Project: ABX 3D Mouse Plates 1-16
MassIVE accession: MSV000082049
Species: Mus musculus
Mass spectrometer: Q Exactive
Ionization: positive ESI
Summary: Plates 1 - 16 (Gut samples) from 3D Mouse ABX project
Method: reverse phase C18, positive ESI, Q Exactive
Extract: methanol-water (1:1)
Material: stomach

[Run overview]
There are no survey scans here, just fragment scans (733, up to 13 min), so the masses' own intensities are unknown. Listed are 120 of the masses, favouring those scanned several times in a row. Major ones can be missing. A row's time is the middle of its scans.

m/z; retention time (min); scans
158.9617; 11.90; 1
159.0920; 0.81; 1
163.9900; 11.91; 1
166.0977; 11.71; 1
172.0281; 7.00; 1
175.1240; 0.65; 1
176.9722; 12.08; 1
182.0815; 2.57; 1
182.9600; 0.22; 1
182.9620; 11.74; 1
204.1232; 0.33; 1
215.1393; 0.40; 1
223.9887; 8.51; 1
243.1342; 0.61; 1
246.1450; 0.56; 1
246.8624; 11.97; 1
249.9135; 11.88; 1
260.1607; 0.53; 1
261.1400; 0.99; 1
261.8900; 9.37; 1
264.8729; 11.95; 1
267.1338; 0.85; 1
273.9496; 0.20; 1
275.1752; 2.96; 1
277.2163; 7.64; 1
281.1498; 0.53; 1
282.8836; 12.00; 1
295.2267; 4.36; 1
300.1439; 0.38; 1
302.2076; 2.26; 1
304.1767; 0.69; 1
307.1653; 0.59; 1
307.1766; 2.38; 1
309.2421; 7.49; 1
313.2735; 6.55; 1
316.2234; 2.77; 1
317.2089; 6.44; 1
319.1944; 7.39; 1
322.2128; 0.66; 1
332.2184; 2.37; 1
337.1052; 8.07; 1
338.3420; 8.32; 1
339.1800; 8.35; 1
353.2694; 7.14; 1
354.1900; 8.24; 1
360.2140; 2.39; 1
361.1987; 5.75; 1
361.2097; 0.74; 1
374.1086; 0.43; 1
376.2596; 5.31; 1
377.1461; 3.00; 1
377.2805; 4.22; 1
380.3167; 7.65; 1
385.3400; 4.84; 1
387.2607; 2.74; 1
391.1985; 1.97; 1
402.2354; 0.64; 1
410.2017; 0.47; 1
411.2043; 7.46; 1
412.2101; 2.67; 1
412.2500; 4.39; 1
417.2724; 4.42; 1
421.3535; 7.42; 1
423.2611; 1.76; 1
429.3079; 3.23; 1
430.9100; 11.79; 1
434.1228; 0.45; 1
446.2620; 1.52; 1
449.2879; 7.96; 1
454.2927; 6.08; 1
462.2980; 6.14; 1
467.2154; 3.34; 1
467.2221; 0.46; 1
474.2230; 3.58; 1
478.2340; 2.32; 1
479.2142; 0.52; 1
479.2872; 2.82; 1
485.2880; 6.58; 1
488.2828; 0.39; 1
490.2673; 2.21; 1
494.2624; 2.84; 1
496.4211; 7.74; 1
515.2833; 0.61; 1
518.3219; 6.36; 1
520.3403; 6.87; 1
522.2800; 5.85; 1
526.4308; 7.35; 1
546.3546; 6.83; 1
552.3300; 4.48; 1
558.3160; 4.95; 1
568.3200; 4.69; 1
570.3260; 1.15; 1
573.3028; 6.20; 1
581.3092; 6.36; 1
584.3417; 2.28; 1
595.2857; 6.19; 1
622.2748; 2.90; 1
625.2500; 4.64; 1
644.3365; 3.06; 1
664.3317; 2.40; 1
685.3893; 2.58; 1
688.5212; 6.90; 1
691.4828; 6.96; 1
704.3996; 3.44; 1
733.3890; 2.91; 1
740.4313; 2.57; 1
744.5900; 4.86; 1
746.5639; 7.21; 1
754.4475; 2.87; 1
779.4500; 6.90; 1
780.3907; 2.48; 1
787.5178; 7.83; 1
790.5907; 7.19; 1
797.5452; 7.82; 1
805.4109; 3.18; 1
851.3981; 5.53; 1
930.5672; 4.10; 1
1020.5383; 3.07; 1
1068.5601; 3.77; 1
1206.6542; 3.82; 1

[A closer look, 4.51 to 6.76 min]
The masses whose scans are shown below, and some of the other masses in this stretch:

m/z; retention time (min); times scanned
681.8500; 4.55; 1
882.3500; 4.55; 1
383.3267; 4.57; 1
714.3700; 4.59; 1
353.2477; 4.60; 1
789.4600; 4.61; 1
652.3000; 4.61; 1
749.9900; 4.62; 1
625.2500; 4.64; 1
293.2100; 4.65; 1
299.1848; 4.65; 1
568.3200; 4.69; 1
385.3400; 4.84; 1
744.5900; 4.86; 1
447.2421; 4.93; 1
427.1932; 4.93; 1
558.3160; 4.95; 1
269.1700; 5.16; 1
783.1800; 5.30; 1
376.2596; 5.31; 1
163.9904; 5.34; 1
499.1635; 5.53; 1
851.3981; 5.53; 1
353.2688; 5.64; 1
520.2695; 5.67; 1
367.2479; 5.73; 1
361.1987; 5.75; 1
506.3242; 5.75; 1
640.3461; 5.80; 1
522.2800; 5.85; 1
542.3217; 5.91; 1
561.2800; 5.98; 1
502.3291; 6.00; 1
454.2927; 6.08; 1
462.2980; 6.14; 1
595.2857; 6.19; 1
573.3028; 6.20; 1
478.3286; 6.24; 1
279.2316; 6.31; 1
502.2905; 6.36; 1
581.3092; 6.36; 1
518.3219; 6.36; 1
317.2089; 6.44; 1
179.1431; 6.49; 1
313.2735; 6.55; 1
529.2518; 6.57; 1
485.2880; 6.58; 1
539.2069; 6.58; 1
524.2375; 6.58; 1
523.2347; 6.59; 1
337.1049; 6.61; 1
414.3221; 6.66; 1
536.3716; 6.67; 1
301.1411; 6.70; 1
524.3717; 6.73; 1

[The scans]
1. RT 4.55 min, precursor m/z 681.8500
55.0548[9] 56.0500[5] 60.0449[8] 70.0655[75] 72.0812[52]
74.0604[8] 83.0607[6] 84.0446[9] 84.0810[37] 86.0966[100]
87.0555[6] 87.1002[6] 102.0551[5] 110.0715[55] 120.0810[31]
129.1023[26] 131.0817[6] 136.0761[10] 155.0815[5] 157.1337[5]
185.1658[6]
Fragments with one fitting formula: 110.0715 C5H8N3+, 86.0966 C5H12N+, 84.0810 C5H10N+, 72.0812 C4H10N+, 70.0655 C4H8N+. Often a marker: 110.0715 (histidine immonium), 86.0966 (leucine or isoleucine immonium), 84.0810 (lysine or pipecolate immonium); isomers are possible.

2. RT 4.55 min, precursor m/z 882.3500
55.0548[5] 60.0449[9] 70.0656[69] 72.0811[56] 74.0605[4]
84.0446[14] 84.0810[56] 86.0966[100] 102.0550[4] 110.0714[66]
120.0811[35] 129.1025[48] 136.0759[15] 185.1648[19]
Fragments with one fitting formula: 110.0714 C5H8N3+, 86.0966 C5H12N+, 84.0810 C5H10N+, 72.0811 C4H10N+, 70.0656 C4H8N+. Often a marker: 110.0714 (histidine immonium), 86.0966 (leucine or isoleucine immonium), 84.0810 (lysine or pipecolate immonium); isomers are possible.

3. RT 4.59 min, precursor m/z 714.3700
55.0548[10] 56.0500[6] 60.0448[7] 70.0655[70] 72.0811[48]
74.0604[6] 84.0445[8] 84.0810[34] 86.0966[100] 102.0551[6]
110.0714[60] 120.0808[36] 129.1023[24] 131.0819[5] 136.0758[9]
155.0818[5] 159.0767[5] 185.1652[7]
Fragments with one fitting formula: 120.0808 C8H10N+, 110.0714 C5H8N3+, 86.0966 C5H12N+, 72.0811 C4H10N+, 70.0655 C4H8N+. Often a marker: 120.0808 (phenylalanine immonium), 110.0714 (histidine immonium), 86.0966 (leucine or isoleucine immonium); isomers are possible.

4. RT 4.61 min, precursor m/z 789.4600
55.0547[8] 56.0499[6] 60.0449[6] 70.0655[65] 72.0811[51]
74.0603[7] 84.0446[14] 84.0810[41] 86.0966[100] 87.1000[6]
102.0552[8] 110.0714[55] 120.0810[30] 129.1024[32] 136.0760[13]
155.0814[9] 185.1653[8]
Fragments with one fitting formula: 110.0714 C5H8N3+, 86.0966 C5H12N+, 84.0810 C5H10N+, 72.0811 C4H10N+, 70.0655 C4H8N+. Often a marker: 110.0714 (histidine immonium), 86.0966 (leucine or isoleucine immonium), 84.0810 (lysine or pipecolate immonium); isomers are possible.

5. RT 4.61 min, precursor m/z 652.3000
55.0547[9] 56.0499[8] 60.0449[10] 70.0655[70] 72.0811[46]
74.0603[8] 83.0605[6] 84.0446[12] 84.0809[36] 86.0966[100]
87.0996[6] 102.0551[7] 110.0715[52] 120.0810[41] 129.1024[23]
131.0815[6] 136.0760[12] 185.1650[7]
Fragments with one fitting formula: 120.0810 C8H10N+, 110.0715 C5H8N3+, 86.0966 C5H12N+, 72.0811 C4H10N+, 70.0655 C4H8N+. Often a marker: 120.0810 (phenylalanine immonium), 110.0715 (histidine immonium), 86.0966 (leucine or isoleucine immonium); isomers are possible.

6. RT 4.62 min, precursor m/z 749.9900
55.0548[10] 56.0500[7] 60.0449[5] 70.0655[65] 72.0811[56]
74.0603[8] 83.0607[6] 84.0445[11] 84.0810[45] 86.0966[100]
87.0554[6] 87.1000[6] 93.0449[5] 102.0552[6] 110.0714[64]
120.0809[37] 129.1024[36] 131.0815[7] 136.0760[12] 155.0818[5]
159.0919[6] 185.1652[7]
Fragments with one fitting formula: 110.0714 C5H8N3+, 86.0966 C5H12N+, 84.0810 C5H10N+, 72.0811 C4H10N+, 70.0655 C4H8N+. Often a marker: 110.0714 (histidine immonium), 86.0966 (leucine or isoleucine immonium), 84.0810 (lysine or pipecolate immonium); isomers are possible.

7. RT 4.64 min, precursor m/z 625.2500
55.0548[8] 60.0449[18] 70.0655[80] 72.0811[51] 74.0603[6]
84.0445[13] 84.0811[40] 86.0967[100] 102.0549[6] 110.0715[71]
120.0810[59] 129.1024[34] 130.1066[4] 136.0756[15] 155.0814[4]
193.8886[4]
Fragments with one fitting formula: 120.0810 C8H10N+, 86.0967 C5H12N+, 84.0811 C5H10N+, 72.0811 C4H10N+, 70.0655 C4H8N+. Often a marker: 120.0810 (phenylalanine immonium), 86.0967 (leucine or isoleucine immonium), 84.0811 (lysine or pipecolate immonium); isomers are possible.

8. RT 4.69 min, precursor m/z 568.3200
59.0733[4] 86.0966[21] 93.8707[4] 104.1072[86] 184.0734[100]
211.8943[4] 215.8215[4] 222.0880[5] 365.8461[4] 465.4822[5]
Fragments with one fitting formula: 104.1072 C5H14NO+, 86.0966 C5H12N+. Often a marker: 104.1072 (choline); isomers are possible.

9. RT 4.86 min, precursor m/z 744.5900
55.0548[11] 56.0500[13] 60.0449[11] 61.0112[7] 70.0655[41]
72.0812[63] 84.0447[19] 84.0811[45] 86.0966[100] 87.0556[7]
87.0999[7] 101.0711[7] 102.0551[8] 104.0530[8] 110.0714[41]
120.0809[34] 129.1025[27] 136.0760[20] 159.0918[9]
Fragments with one fitting formula: 110.0714 C5H8N3+, 86.0966 C5H12N+, 84.0811 C5H10N+, 72.0812 C4H10N+, 70.0655 C4H8N+. Often a marker: 110.0714 (histidine immonium), 86.0966 (leucine or isoleucine immonium), 84.0811 (lysine or pipecolate immonium); isomers are possible. Tentative formulas, best first: C41H82N3O6S+ 0.22.

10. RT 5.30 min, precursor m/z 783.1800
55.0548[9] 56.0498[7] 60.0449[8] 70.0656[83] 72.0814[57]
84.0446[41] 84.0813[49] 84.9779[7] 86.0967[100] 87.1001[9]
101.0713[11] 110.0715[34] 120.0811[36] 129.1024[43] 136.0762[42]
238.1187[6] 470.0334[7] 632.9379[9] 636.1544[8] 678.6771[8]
Fragments with one fitting formula: 129.1024 C6H13N2O+, 86.0967 C5H12N+, 84.0813 C5H10N+, 72.0814 C4H10N+, 70.0656 C4H8N+. Often a marker: 86.0967 (leucine or isoleucine immonium), 84.0813 (lysine or pipecolate immonium), 70.0656 (proline immonium); isomers are possible.

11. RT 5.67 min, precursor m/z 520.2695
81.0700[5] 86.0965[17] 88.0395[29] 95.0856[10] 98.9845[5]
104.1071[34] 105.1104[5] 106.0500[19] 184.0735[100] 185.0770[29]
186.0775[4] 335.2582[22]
Tentatively the lipid LPS 18:3 (C24H42NO9P, [M+H]+). Confidence 0.56.

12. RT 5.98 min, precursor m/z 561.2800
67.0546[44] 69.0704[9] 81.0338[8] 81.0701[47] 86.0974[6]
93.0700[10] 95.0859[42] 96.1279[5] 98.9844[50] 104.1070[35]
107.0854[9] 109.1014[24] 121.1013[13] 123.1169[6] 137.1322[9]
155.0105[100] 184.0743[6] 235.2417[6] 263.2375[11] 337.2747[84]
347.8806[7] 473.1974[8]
Tentatively the lipid LPI 18:2 (C27H49O12P, [M+H-2H2O]+). Confidence 0.54.

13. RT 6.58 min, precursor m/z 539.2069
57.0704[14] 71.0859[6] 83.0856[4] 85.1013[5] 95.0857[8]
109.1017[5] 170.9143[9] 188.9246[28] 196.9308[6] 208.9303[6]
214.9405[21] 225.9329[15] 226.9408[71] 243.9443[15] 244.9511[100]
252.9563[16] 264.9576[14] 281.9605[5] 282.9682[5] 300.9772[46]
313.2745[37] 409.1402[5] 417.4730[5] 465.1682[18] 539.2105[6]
Fragments with one fitting formula: 95.0857 C7H11+, 71.0859 C5H11+, 57.0704 C4H9+.

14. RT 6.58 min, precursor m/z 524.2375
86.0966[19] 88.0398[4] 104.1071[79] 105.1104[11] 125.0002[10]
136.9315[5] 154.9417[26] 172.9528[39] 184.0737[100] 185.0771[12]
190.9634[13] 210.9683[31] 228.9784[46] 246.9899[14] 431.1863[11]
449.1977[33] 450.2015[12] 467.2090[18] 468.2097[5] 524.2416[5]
Fragments with one fitting formula: 104.1071 C5H14NO+, 86.0966 C5H12N+. Often a marker: 104.1071 (choline); isomers are possible.

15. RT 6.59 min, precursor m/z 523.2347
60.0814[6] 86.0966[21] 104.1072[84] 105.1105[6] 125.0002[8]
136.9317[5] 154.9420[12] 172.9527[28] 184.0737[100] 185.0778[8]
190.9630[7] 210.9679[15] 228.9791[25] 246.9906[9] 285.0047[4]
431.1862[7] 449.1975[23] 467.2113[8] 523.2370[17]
Fragments with one fitting formula: 104.1072 C5H14NO+, 86.0966 C5H12N+, 60.0814 C3H10N+. Often a marker: 104.1072 (choline); isomers are possible.

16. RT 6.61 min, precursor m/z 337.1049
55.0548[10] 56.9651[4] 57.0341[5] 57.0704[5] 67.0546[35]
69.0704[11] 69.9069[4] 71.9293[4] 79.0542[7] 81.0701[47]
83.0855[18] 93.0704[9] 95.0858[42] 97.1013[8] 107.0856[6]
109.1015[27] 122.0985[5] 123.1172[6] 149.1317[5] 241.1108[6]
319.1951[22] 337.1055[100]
Ion C18H18NaO5+, likely [M+Na]+ of C18H18O5; structure open. Confidence 0.75.

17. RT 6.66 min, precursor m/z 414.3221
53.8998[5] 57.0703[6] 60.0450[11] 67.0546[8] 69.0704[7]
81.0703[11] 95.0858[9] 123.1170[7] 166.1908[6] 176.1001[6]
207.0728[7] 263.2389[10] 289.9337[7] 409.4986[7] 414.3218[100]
Tentative composition C23H44NO5+. Confidence 0.71.

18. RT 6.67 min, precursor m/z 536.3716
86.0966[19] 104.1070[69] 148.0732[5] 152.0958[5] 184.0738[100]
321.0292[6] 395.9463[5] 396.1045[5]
LPC 19:1, C27H54NO7P, [M+H]+; lysophosphatidylcholine by its class-specific fragments.

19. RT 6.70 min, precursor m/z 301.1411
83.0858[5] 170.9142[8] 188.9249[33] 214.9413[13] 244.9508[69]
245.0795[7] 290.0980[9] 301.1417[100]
Neutral losses: C4H8 to 245.0795. Tentative composition C16H22NaO4+. A better scan would help confirm this. Much of the strong signal is not assigned to this ion.

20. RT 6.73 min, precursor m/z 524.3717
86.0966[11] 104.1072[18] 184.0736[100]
Fragments are those of a lysophosphatidylcholine. Mass fits LPC 18:0, C26H54NO7P, as [M+H]+.

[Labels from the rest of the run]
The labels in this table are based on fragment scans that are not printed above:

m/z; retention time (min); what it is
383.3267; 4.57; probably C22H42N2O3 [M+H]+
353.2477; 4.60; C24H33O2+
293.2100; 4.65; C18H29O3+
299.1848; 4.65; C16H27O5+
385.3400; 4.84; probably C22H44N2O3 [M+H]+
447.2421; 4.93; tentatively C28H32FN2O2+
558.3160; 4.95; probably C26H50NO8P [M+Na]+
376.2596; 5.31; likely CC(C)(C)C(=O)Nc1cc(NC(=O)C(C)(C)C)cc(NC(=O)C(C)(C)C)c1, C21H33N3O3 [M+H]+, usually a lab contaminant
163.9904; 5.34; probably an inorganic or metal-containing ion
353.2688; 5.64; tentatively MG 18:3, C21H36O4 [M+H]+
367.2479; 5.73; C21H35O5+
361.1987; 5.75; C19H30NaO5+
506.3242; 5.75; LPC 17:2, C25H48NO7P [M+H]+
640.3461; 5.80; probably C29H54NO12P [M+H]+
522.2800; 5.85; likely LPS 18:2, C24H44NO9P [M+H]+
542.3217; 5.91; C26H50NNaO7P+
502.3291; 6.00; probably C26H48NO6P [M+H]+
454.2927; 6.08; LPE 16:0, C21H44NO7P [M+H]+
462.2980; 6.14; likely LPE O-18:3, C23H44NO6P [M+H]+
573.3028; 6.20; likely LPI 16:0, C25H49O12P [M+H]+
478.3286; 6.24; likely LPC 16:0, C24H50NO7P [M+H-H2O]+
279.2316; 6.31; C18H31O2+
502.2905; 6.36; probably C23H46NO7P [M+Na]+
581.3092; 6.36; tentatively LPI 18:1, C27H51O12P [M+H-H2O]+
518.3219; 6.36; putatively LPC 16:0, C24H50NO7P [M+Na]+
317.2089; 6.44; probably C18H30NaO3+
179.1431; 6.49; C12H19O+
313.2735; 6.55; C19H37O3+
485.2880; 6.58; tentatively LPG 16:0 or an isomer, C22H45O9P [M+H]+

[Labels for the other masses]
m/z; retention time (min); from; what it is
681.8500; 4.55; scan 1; not assigned
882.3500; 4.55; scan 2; not assigned
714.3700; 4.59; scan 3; not assigned
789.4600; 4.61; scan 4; not assigned
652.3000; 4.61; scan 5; not assigned
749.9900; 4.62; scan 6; not assigned
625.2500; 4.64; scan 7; not assigned
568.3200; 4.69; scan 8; not assigned
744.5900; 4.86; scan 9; not assigned
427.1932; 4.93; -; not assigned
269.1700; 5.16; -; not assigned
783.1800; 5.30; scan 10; not assigned
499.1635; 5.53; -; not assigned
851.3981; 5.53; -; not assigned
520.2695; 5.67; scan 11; tentatively LPS 18:3, C24H42NO9P [M+H]+
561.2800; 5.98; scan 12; tentatively LPI 18:2, C27H49O12P [M+H-2H2O]+
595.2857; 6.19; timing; probably [M+Na]+ of the molecule that gives 573.3028 (likely LPI 16:0)
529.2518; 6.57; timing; probably [M+2Na-H]+ of the molecule that gives 485.2880 (tentatively LPG 16:0 or an isomer)
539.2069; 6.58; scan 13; not assigned
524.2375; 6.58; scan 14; not assigned
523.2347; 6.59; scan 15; not assigned
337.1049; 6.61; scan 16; probably C18H18O5 [M+Na]+
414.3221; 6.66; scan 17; tentatively C23H44NO5+
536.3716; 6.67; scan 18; LPC 19:1, C27H54NO7P [M+H]+
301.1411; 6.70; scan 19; tentatively C16H22NaO4+ (the spectrum may be mixed)
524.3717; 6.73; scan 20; LPC 18:0, C26H54NO7P [M+H]+

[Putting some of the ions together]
- At 6.20 min, 2 masses probably come from one molecule, likely LPI 16:0 (C25H49O12P): 573.3028 [M+H]+ and 595.2857 [M+Na]+.
- At 6.58 min, 2 masses probably come from one molecule, tentatively LPG 16:0 or an isomer (C22H45O9P): 485.2880 [M+H]+ and 529.2518 [M+2Na-H]+.